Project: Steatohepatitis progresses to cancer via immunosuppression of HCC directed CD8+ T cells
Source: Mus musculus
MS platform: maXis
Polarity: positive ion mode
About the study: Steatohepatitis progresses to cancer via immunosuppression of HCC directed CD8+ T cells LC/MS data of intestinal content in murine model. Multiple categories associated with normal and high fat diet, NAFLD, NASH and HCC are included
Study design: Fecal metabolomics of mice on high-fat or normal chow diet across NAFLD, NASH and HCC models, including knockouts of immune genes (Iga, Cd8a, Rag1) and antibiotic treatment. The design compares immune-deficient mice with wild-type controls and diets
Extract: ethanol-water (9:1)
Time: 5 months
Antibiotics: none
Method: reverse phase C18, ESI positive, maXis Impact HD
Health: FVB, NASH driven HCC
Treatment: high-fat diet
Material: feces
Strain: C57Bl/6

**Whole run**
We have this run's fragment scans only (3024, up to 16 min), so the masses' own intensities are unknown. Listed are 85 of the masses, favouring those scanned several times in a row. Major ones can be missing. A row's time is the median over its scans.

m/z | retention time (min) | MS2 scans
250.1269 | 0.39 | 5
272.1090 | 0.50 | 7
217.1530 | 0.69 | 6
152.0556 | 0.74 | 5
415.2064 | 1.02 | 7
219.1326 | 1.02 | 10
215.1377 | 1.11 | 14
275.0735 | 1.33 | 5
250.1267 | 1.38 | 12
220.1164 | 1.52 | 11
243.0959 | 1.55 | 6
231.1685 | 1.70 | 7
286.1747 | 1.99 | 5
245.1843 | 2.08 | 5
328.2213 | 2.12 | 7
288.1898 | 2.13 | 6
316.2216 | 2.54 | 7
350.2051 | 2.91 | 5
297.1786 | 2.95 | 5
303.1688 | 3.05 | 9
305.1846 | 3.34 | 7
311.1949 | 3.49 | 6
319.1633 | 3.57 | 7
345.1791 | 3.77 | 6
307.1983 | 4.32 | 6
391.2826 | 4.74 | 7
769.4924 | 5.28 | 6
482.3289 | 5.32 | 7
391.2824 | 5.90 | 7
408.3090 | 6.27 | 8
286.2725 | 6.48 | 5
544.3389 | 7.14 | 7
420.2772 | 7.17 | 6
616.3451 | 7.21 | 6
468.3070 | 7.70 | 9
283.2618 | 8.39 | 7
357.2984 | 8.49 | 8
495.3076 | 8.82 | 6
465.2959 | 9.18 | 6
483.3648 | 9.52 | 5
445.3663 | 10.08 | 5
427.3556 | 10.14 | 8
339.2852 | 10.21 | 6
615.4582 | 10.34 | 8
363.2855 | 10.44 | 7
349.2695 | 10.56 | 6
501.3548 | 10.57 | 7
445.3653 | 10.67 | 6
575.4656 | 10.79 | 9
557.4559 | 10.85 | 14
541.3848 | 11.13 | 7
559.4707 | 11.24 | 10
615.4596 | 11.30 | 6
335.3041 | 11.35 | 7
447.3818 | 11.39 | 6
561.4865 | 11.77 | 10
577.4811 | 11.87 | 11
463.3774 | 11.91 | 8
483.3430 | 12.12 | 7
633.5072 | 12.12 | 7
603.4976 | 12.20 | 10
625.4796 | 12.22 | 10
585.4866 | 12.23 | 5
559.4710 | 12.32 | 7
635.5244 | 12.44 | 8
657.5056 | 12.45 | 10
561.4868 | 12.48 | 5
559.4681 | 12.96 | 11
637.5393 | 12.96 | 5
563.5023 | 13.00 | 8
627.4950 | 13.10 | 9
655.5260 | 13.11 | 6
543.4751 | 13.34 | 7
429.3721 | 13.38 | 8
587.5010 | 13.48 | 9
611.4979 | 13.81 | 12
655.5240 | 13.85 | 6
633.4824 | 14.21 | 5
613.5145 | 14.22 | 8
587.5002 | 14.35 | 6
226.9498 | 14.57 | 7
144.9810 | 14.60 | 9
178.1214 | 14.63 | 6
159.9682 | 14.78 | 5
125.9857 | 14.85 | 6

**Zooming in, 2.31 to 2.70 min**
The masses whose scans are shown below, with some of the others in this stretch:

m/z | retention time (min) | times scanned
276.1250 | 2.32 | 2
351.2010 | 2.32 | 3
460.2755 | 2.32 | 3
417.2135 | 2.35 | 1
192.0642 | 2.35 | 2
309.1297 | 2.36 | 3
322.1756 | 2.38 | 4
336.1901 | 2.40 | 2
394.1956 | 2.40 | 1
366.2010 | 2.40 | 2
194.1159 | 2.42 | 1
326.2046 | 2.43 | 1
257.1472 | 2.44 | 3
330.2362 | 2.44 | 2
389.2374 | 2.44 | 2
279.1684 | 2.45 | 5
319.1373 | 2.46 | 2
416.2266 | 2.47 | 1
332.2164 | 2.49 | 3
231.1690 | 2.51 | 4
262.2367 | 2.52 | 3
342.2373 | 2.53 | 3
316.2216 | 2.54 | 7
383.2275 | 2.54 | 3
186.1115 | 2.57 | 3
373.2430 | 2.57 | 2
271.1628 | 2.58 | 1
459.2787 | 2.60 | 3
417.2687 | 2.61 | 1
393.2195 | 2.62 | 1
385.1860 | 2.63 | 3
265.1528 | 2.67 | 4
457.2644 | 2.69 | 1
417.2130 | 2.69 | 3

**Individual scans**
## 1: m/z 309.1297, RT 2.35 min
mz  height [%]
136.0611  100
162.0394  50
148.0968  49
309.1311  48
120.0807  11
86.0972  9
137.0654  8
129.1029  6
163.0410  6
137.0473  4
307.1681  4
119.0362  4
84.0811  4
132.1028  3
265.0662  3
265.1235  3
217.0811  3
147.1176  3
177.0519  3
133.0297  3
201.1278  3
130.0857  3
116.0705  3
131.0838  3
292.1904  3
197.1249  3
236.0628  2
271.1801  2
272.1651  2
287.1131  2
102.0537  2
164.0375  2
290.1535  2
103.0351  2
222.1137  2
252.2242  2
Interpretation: Likely formula C12H16N6O4 ([M+H]+, ion C12H17N6O4+). (p = 0.92).
Annotated peaks:
  86.0972: C5H12N+
  120.0807: C8H10N+
  129.1029: C6H13N2O+
  148.0968: C6H14NO3+
  162.0394: C6H4N5O+
  309.1311: C12H17N6O4+ precursor

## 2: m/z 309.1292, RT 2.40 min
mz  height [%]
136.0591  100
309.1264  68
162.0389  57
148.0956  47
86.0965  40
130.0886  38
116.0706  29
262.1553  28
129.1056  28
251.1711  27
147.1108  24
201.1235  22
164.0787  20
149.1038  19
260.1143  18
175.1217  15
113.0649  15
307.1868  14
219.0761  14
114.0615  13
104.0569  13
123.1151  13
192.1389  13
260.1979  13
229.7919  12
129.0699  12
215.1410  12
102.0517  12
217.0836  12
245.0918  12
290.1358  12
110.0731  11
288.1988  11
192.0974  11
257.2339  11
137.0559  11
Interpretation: Likely formula C12H16N6O4 ([M+H]+, ion C12H17N6O4+). This scan alone may not settle the call. (p = 0.88).
Annotated peaks:
  86.0965: C5H12N+
  116.0706: C5H10NO2+
  136.0591: C4H10NO4+
  148.0956: C6H14NO3+
  162.0389: C6H4N5O+
  192.0974: C6H14N3O4+
  309.1264: C12H17N6O4+ precursor

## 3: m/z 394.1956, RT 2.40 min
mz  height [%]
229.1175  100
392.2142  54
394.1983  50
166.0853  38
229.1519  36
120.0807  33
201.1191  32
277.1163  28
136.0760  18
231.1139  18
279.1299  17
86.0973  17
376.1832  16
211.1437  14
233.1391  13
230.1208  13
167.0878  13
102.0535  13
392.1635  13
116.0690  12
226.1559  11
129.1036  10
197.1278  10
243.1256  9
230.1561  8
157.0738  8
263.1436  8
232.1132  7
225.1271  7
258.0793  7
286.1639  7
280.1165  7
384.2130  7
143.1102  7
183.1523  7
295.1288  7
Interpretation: Precursor loses H2O to 376.1832. Low-mass fragments fit 120.0807 C8H10N+, 116.0690 C5H10NO2+, 102.0535 C4H8NO2+, 86.0973 C5H12N+. Often a marker: 120.0807 (phenylalanine immonium), 86.0973 (leucine or isoleucine immonium); isomers are possible.

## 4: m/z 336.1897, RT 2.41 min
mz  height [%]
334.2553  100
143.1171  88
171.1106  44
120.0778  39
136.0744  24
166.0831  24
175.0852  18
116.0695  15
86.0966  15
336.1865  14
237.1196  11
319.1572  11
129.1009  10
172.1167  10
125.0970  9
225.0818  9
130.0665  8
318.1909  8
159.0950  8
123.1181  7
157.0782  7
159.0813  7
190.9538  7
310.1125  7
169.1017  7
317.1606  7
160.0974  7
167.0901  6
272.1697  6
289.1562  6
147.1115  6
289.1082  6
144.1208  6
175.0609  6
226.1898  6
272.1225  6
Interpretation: Likely formula C17H25N3O4 ([M+H]+, ion C17H26N3O4+). This scan alone may not settle the call. (p = 0.75).
Annotated peaks:
  86.0966: C5H12N+
  116.0695: C5H10NO2+
  125.0970: C8H13O+
  129.1009: C6H13N2O+
  136.0744: C8H10NO+
  143.1171: C7H15N2O+
  147.1115: C6H15N2O2+
  159.0813: C11H11O+
  160.0974: C7H14NO3+
  166.0831: C4H12N3O4+
  169.1017: C13H13+
  171.1106: C8H15N2O2+
  175.0852: C10H11N2O+
  289.1562: C16H21N2O3+ (CH5NO lost)
  336.1865: C17H26N3O4+ precursor
Ranked candidates for C17H25N3O4 [M+H]+:
  Gly-Leu-Phe, CC(C)CC(NC(=O)CN)C(=O)NC(Cc1ccccc1)C(=O)O, p=0.15
  Leu-Gly-Phe, CC(C)CC(N)C(=O)NCC(=O)NC(Cc1ccccc1)C(=O)O, p=0.06
  other, p=0.79

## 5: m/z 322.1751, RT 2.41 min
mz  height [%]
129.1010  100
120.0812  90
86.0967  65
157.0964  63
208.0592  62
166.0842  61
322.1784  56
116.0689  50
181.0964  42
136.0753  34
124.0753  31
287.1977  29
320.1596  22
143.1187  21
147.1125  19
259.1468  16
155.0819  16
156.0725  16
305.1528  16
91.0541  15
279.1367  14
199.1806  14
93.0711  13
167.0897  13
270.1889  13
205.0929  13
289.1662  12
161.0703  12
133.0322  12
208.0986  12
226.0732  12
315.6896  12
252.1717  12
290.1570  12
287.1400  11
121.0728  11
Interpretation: Tentative formulas, best first: C16H24N3O4+, score 0.35. Low-mass fragments fit 143.1187 C7H15N2O+, 120.0812 C8H10N+, 116.0689 C5H10NO2+, 91.0541 C7H7+, 86.0967 C5H12N+. Often a marker: 120.0812 (phenylalanine immonium), 91.0541 (benzyl or tropylium), 86.0967 (leucine or isoleucine immonium); isomers are possible.

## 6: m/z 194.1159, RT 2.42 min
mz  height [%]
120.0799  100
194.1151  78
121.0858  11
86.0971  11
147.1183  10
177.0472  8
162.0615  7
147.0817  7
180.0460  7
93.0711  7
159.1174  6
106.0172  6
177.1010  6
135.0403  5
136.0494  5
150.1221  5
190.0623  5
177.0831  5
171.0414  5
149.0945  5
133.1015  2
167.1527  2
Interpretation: [M+H]+ of C11H15NO2, probably Ethyl L-phenylalanate, CCOC(=O)C(N)Cc1ccccc1. (p = 0.74). Likely class: Carboxylic acids and derivatives. This scan alone may not settle the call.
Annotated peaks:
  86.0971: C5H12N+
  120.0799: C8H10N+ phenylalanine immonium
  149.0945: C10H13O+ (CH3NO lost)
  194.1151: C11H16NO2+ precursor
Ranked candidates for C11H15NO2 [M+H]+:
  Ethyl L-phenylalanate, CCOC(=O)C(N)Cc1ccccc1, p=0.74
  other, p=0.26

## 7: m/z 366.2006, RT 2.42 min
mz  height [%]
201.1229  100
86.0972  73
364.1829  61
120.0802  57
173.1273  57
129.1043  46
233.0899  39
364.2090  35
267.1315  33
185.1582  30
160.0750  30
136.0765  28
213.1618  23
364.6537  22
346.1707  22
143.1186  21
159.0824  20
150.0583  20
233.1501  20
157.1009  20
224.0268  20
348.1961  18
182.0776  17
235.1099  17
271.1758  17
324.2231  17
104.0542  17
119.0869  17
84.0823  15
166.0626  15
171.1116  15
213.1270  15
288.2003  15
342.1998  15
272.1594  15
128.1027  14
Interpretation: Tentative composition C18H28N3O5+. (p = 0.60).
Annotated peaks:
  86.0972: C5H12N+
  120.0802: C8H10N+
  136.0765: C8H10NO+
  143.1186: C7H15N2O+
  157.1009: C12H13+
  160.0750: C10H10NO+
  171.1116: C8H15N2O2+
  173.1273: C8H17N2O2+
  182.0776: C4H12N3O5+
  201.1229: C9H17N2O3+
  213.1270: C15H17O+
  213.1618: C16H21+
  233.0899: C12H13N2O3+
  233.1501: C10H21N2O4+
  235.1099: C17H15O+
  267.1315: C13H19N2O4+ (C5H9NO lost)
  272.1594: C12H22N3O4+ (C6H6O lost)
Ranked candidates for C18H27N3O5 [M+H]+:
  Leu-Ser-Phe, CC(C)CC(N)C(=O)NC(CO)C(=O)NC(Cc1ccccc1)C(=O)O, p=0.15
  Ser-Leu-Phe, CC(C)CC(NC(=O)C(N)CO)C(=O)NC(Cc1ccccc1)C(=O)O, p=0.11
  Ser-Ile-Phe, CCC(C)C(NC(=O)C(N)CO)C(=O)NC(Cc1ccccc1)C(=O)O, p=0.05
  CC(C)CC(NC(=O)C(O)CN)C(=O)NC(Cc1ccccc1)C(=O)O, p=0.03
  other, p=0.66

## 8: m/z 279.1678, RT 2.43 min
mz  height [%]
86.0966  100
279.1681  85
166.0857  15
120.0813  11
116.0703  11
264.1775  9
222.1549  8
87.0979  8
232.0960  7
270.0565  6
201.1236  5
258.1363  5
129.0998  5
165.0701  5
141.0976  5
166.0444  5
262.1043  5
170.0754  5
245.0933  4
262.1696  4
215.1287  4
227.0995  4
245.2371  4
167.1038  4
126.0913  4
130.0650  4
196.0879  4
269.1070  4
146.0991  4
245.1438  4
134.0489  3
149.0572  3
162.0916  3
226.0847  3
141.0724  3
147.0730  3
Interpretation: Likely formula C15H22N2O3 ([M+H]+, ion C15H23N2O3+). (p = 0.73).
Annotated peaks:
  86.0966: C5H12N+
  116.0703: C5H10NO2+
  120.0813: C8H10N+
  165.0701: C13H9+
  166.0857: C9H12NO2+
  201.1236: C9H17N2O3+ (C6H6 lost)
  279.1681: C15H23N2O3+ precursor

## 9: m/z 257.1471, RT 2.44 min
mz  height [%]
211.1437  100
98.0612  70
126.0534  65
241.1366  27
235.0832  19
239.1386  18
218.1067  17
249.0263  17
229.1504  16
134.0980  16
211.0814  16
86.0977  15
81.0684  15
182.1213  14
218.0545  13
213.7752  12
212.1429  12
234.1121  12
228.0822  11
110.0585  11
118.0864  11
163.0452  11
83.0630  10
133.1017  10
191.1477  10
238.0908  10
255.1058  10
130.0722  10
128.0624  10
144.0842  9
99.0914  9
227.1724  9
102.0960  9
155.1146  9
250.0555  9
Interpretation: Ion formula C12H21N2O4+; adduct and structure open. This scan alone may not settle the call.

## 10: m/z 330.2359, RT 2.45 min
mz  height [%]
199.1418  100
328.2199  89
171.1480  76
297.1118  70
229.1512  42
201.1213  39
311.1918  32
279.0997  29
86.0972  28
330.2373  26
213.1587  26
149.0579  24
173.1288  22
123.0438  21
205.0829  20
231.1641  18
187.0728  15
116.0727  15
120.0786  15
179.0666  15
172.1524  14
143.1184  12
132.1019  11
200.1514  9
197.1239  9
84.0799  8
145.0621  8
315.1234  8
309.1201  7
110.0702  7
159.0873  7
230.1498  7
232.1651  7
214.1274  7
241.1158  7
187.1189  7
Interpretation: Likely formula C16H31N3O4 ([M+H]+, ion C16H32N3O4+). This scan alone may not settle the call. (p = 0.90).
Annotated peaks:
  84.0799: C5H10N+
  86.0972: C5H12N+
  110.0702: C5H8N3+
  123.0438: C7H7O2+
  132.1019: C6H14NO2+
  143.1184: C7H15N2O+
  171.1480: C9H19N2O+
  173.1288: C8H17N2O2+
  199.1418: C10H19N2O2+
  201.1213: C9H17N2O3+
  213.1587: C11H21N2O2+
  230.1498: C10H20N3O3+
  330.2373: C16H32N3O4+ precursor
Ranked candidates for C16H31N3O4 [M+H]+:
  Ile-Val-Val, CCC(C)C(N)C(=O)NC(C(=O)NC(C(=O)O)C(C)C)C(C)C, p=0.07
  Leu-Val-Val, CC(C)CC(N)C(=O)NC(C(=O)NC(C(=O)O)C(C)C)C(C)C, p=0.05
  other, p=0.88

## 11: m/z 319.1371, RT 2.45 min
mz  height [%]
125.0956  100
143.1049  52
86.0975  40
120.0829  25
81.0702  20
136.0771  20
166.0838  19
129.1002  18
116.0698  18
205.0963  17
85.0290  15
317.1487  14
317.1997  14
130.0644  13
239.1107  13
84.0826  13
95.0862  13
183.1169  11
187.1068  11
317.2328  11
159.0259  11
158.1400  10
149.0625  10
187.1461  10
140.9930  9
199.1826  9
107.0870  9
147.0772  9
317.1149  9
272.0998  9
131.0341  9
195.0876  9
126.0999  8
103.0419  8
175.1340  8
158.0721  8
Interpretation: Precursor loses C6H8O6 to 143.1049. Low-mass fragments fit 130.0644 C9H8N+, 116.0698 C5H10NO2+, 95.0862 C7H11+, 86.0975 C5H12N+, 85.0290 C4H5O2+, 81.0702 C6H9+. Often a marker: 86.0975 (leucine or isoleucine immonium); isomers are possible.

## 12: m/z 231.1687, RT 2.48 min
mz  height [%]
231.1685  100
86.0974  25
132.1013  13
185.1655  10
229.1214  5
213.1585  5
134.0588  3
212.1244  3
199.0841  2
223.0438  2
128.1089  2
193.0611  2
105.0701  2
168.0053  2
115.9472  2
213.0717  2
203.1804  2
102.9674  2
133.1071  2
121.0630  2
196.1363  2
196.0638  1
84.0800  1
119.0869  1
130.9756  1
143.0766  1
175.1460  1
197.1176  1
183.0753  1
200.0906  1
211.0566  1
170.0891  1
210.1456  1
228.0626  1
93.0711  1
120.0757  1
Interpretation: Likely formula C11H22N2O3 ([M+H]+, ion C11H23N2O3+). (p = 0.85).
Annotated peaks:
  84.0800: C5H10N+
  86.0974: C5H12N+
  105.0701: C8H9+
  121.0630: C8H9O+
  132.1013: C6H14NO2+ (C5H9NO lost)
  185.1655: C10H21N2O+ (CH2O2 lost)
  213.1585: C11H21N2O2+ (H2O lost)
  231.1685: C11H23N2O3+ precursor
Ranked candidates for C11H22N2O3 [M+H]+:
  2-(5-aminopentanoylamino)-4-methylpentanoic acid, CC(C)CC(NC(=O)CCCCN)C(=O)O, p=0.09
  Valylleucine, CC(C)CC(NC(=O)C(N)C(C)C)C(=O)O, p=0.07
  other, p=0.84

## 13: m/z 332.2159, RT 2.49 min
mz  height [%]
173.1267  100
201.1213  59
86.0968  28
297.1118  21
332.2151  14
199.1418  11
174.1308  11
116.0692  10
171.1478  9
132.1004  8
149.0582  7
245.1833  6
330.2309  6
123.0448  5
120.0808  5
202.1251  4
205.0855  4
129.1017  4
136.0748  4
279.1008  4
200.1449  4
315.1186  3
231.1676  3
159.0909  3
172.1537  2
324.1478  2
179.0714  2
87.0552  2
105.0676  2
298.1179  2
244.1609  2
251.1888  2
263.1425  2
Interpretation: Likely formula C15H29N3O5 ([M+H]+, ion C15H30N3O5+). (p = 0.95).
Annotated peaks:
  86.0968: C5H12N+
  116.0692: C5H10NO2+
  120.0808: C8H10N+
  123.0448: C7H7O2+
  129.1017: C6H13N2O+
  132.1004: C6H14NO2+
  149.0582: C9H9O2+
  171.1478: C9H19N2O+
  173.1267: C8H17N2O2+
  199.1418: C10H19N2O2+
  201.1213: C9H17N2O3+
  245.1833: C12H25N2O3+ (C3H5NO2 lost)
  332.2151: C15H30N3O5+ precursor
Ranked candidates for C15H29N3O5 [M+H]+:
  Ser-Leu-Leu, CC(C)CC(NC(=O)C(CC(C)C)NC(=O)C(N)CO)C(=O)O, p=0.23
  Ser-Leu-Ile, CCC(C)C(NC(=O)C(CC(C)C)NC(=O)C(N)CO)C(=O)O, p=0.09
  Ser-Ile-Leu, CCC(C)C(NC(=O)C(N)CO)C(=O)NC(CC(C)C)C(=O)O, p=0.07
  Ser-Ile-Ile, CCC(C)C(NC(=O)C(NC(=O)C(N)CO)C(C)CC)C(=O)O, p=0.05
  other, p=0.56

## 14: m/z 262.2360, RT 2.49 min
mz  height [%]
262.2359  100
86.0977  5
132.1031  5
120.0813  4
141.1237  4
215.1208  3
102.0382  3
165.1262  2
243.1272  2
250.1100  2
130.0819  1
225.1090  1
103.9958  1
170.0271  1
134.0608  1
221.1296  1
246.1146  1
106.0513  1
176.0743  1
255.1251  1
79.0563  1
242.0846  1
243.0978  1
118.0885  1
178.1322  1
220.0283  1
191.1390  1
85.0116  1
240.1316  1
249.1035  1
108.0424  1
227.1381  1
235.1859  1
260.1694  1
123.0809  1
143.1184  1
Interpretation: Unknown.

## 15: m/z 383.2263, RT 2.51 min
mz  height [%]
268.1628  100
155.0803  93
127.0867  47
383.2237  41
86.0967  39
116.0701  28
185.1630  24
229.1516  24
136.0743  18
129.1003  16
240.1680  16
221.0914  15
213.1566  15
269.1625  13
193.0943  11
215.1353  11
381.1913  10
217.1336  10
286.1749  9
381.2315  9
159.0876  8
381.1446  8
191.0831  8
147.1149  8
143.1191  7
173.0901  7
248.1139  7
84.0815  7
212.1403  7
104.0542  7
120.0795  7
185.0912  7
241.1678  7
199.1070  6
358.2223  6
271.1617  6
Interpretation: Likely formula C18H30N4O5 ([M+H]+, ion C18H31N4O5+). (p = 0.80).
Annotated peaks:
  84.0815: C5H10N+
  86.0967: C5H12N+
  116.0701: C5H10NO2+
  120.0795: C8H10N+
  127.0867: C6H11N2O+
  129.1003: C6H13N2O+
  136.0743: C8H10NO+
  147.1149: C11H15+
  155.0803: C7H11N2O2+
  159.0876: C5H11N4O2+
  173.0901: C7H13N2O3+
  185.0912: C8H13N2O3+
  185.1630: C10H21N2O+
  191.0831: C15H11+
  199.1070: C9H15N2O3+
  217.1336: C13H17N2O+
  221.0914: C11H13N2O3+
  240.1680: C12H22N3O2+
  241.1678: C16H21N2+
  268.1628: C13H22N3O3+
  269.1625: C17H21N2O+
  271.1617: C13H23N2O4+
  286.1749: C13H24N3O4+ (C5H7NO lost)
  383.2237: C18H31N4O5+ precursor

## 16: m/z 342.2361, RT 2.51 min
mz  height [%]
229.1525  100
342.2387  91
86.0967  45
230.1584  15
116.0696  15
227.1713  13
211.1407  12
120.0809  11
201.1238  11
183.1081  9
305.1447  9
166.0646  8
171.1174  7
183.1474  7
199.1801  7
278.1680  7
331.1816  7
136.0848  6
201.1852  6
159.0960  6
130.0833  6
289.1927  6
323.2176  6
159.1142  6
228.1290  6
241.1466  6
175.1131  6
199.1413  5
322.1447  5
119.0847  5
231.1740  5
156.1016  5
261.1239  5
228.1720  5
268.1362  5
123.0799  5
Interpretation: [M+H]+ of C17H31N3O4; probably diprotin A, CCC(C)C(N)C(=O)N1CCCC1C(=O)NC(C(=O)O)C(C)CC or a near isomer. (p = 0.86).
Annotated peaks:
  86.0967: C5H12N+
  116.0696: C5H10NO2+
  119.0847: C9H11+
  120.0809: C8H10N+
  123.0799: C8H11O+
  156.1016: C8H14NO2+
  166.0646: C12H8N+
  171.1174: C13H15+
  183.1474: C10H19N2O+
  199.1801: C11H23N2O+
  201.1238: C9H17N2O3+
  201.1852: C12H25O2+
  229.1525: C11H21N2O3+
  231.1740: C16H23O+
  342.2387: C17H32N3O4+ precursor
Ranked candidates for C17H31N3O4 [M+H]+:
  diprotin A, CCC(C)C(N)C(=O)N1CCCC1C(=O)NC(C(=O)O)C(C)CC, p=0.30
  Leu-Pro-Ile, CCC(C)C(NC(=O)C1CCCN1C(=O)C(N)CC(C)C)C(=O)O, p=0.06
  Ile-Pro-Leu, CCC(C)C(N)C(=O)N1CCCC1C(=O)NC(CC(C)C)C(=O)O, p=0.04
  Leu-Pro-Leu, CC(C)CC(N)C(=O)N1CCCC1C(=O)NC(CC(C)C)C(=O)O, p=0.03
  other, p=0.57

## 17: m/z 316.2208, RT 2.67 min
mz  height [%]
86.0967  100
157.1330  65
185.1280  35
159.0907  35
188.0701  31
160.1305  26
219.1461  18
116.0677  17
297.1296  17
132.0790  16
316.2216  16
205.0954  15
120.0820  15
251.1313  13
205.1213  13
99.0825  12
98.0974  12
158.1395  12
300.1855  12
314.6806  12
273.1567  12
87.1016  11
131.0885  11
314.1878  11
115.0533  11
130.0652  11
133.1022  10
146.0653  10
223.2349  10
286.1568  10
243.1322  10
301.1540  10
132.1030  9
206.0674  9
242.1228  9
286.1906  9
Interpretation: Likely formula C15H29N3O4 ([M+H]+, ion C15H30N3O4+). This scan alone may not settle the call. (p = 0.92).
Annotated peaks:
  86.0967: C5H12N+
  98.0974: C6H12N+
  115.0533: C9H7+
  130.0652: C9H8N+
  132.0790: C9H10N+
  157.1330: C8H17N2O+
  159.0907: C10H11N2+
  185.1280: C9H17N2O2+
  205.1213: C13H17O2+
  243.1322: C11H19N2O4+ (C4H11N lost)
  316.2216: C15H30N3O4+ precursor

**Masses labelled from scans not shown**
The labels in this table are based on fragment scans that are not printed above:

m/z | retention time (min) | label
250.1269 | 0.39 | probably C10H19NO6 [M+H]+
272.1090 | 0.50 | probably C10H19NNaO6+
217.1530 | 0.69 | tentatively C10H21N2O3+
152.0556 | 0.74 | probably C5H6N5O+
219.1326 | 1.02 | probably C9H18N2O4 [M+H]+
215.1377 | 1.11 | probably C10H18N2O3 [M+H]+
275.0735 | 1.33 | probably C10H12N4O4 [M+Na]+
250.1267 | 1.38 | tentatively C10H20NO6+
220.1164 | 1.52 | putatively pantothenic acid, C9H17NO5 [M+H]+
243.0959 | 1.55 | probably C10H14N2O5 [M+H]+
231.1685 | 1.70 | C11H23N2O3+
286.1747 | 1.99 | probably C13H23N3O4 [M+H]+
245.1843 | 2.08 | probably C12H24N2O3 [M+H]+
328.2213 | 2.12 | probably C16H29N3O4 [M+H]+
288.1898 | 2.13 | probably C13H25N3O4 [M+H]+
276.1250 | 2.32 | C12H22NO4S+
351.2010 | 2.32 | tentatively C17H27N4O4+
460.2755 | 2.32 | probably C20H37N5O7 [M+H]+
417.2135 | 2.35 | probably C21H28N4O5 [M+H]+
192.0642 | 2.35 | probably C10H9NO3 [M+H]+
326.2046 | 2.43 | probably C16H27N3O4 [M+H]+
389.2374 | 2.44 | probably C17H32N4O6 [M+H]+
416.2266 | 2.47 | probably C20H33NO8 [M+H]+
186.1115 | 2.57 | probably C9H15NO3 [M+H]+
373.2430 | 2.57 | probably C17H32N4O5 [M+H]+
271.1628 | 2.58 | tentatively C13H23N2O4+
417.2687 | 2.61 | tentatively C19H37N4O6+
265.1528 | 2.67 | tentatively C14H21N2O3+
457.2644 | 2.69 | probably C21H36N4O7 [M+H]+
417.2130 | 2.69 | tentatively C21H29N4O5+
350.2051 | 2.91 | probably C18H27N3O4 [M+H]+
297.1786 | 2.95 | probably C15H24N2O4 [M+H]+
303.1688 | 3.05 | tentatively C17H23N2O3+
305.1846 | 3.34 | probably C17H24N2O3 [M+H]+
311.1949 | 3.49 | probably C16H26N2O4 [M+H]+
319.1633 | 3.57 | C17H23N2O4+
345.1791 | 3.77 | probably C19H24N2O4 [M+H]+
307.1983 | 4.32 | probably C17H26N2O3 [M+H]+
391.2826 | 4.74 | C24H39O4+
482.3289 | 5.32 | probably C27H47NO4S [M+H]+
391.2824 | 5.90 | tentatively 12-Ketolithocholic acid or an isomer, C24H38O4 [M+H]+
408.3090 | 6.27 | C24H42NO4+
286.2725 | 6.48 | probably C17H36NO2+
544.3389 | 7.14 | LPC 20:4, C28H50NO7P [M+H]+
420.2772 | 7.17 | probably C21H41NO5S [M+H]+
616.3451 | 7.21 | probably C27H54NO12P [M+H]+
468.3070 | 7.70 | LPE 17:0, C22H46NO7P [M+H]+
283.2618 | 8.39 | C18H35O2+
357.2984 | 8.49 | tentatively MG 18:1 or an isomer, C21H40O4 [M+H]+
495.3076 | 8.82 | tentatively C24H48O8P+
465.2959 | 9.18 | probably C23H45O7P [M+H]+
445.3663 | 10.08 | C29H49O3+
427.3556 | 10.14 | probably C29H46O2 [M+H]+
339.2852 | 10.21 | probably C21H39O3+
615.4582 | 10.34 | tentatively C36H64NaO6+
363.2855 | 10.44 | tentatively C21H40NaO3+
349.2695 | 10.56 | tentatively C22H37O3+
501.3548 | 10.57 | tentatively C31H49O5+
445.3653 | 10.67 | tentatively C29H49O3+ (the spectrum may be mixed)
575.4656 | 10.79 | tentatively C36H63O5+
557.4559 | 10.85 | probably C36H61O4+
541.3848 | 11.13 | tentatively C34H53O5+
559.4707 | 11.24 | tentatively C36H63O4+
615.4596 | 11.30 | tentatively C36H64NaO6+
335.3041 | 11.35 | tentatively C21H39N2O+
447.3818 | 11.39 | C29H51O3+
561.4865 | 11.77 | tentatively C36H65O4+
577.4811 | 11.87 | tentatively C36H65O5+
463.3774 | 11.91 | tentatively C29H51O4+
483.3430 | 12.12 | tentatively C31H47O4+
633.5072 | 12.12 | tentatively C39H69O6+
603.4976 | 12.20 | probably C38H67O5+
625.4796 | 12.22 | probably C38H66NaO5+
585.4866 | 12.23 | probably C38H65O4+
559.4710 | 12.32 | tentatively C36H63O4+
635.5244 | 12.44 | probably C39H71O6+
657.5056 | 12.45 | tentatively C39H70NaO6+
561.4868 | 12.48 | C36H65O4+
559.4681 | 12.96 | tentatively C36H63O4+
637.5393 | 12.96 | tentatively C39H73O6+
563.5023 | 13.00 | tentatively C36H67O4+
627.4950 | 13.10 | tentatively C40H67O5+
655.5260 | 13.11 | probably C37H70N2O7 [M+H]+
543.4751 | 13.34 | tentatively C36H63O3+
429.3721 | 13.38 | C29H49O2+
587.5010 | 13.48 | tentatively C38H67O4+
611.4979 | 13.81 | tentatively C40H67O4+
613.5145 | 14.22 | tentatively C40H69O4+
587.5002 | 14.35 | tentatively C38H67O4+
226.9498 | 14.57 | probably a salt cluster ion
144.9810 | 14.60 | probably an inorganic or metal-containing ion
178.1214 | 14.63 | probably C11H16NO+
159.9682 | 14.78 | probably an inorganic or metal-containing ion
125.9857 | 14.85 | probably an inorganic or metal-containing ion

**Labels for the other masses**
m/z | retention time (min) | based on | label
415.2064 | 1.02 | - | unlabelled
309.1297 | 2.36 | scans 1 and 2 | probably C12H16N6O4 [M+H]+
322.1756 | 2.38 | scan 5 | unlabelled
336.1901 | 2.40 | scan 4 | probably C17H25N3O4 [M+H]+
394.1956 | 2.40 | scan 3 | unlabelled
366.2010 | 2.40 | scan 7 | tentatively C18H28N3O5+
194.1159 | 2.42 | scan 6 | likely Ethyl L-phenylalanate, C11H15NO2 [M+H]+
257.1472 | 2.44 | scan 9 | probably C12H21N2O4+
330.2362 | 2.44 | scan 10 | probably C16H31N3O4 [M+H]+
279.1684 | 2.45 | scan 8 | probably C15H22N2O3 [M+H]+
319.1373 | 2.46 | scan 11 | unlabelled
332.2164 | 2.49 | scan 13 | probably C15H29N3O5 [M+H]+
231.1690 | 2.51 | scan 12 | probably C11H22N2O3 [M+H]+
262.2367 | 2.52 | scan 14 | unlabelled
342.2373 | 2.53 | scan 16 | likely diprotin A or an isomer, C17H31N3O4 [M+H]+
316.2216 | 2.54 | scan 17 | probably C15H29N3O4 [M+H]+
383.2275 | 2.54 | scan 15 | probably C18H30N4O5 [M+H]+
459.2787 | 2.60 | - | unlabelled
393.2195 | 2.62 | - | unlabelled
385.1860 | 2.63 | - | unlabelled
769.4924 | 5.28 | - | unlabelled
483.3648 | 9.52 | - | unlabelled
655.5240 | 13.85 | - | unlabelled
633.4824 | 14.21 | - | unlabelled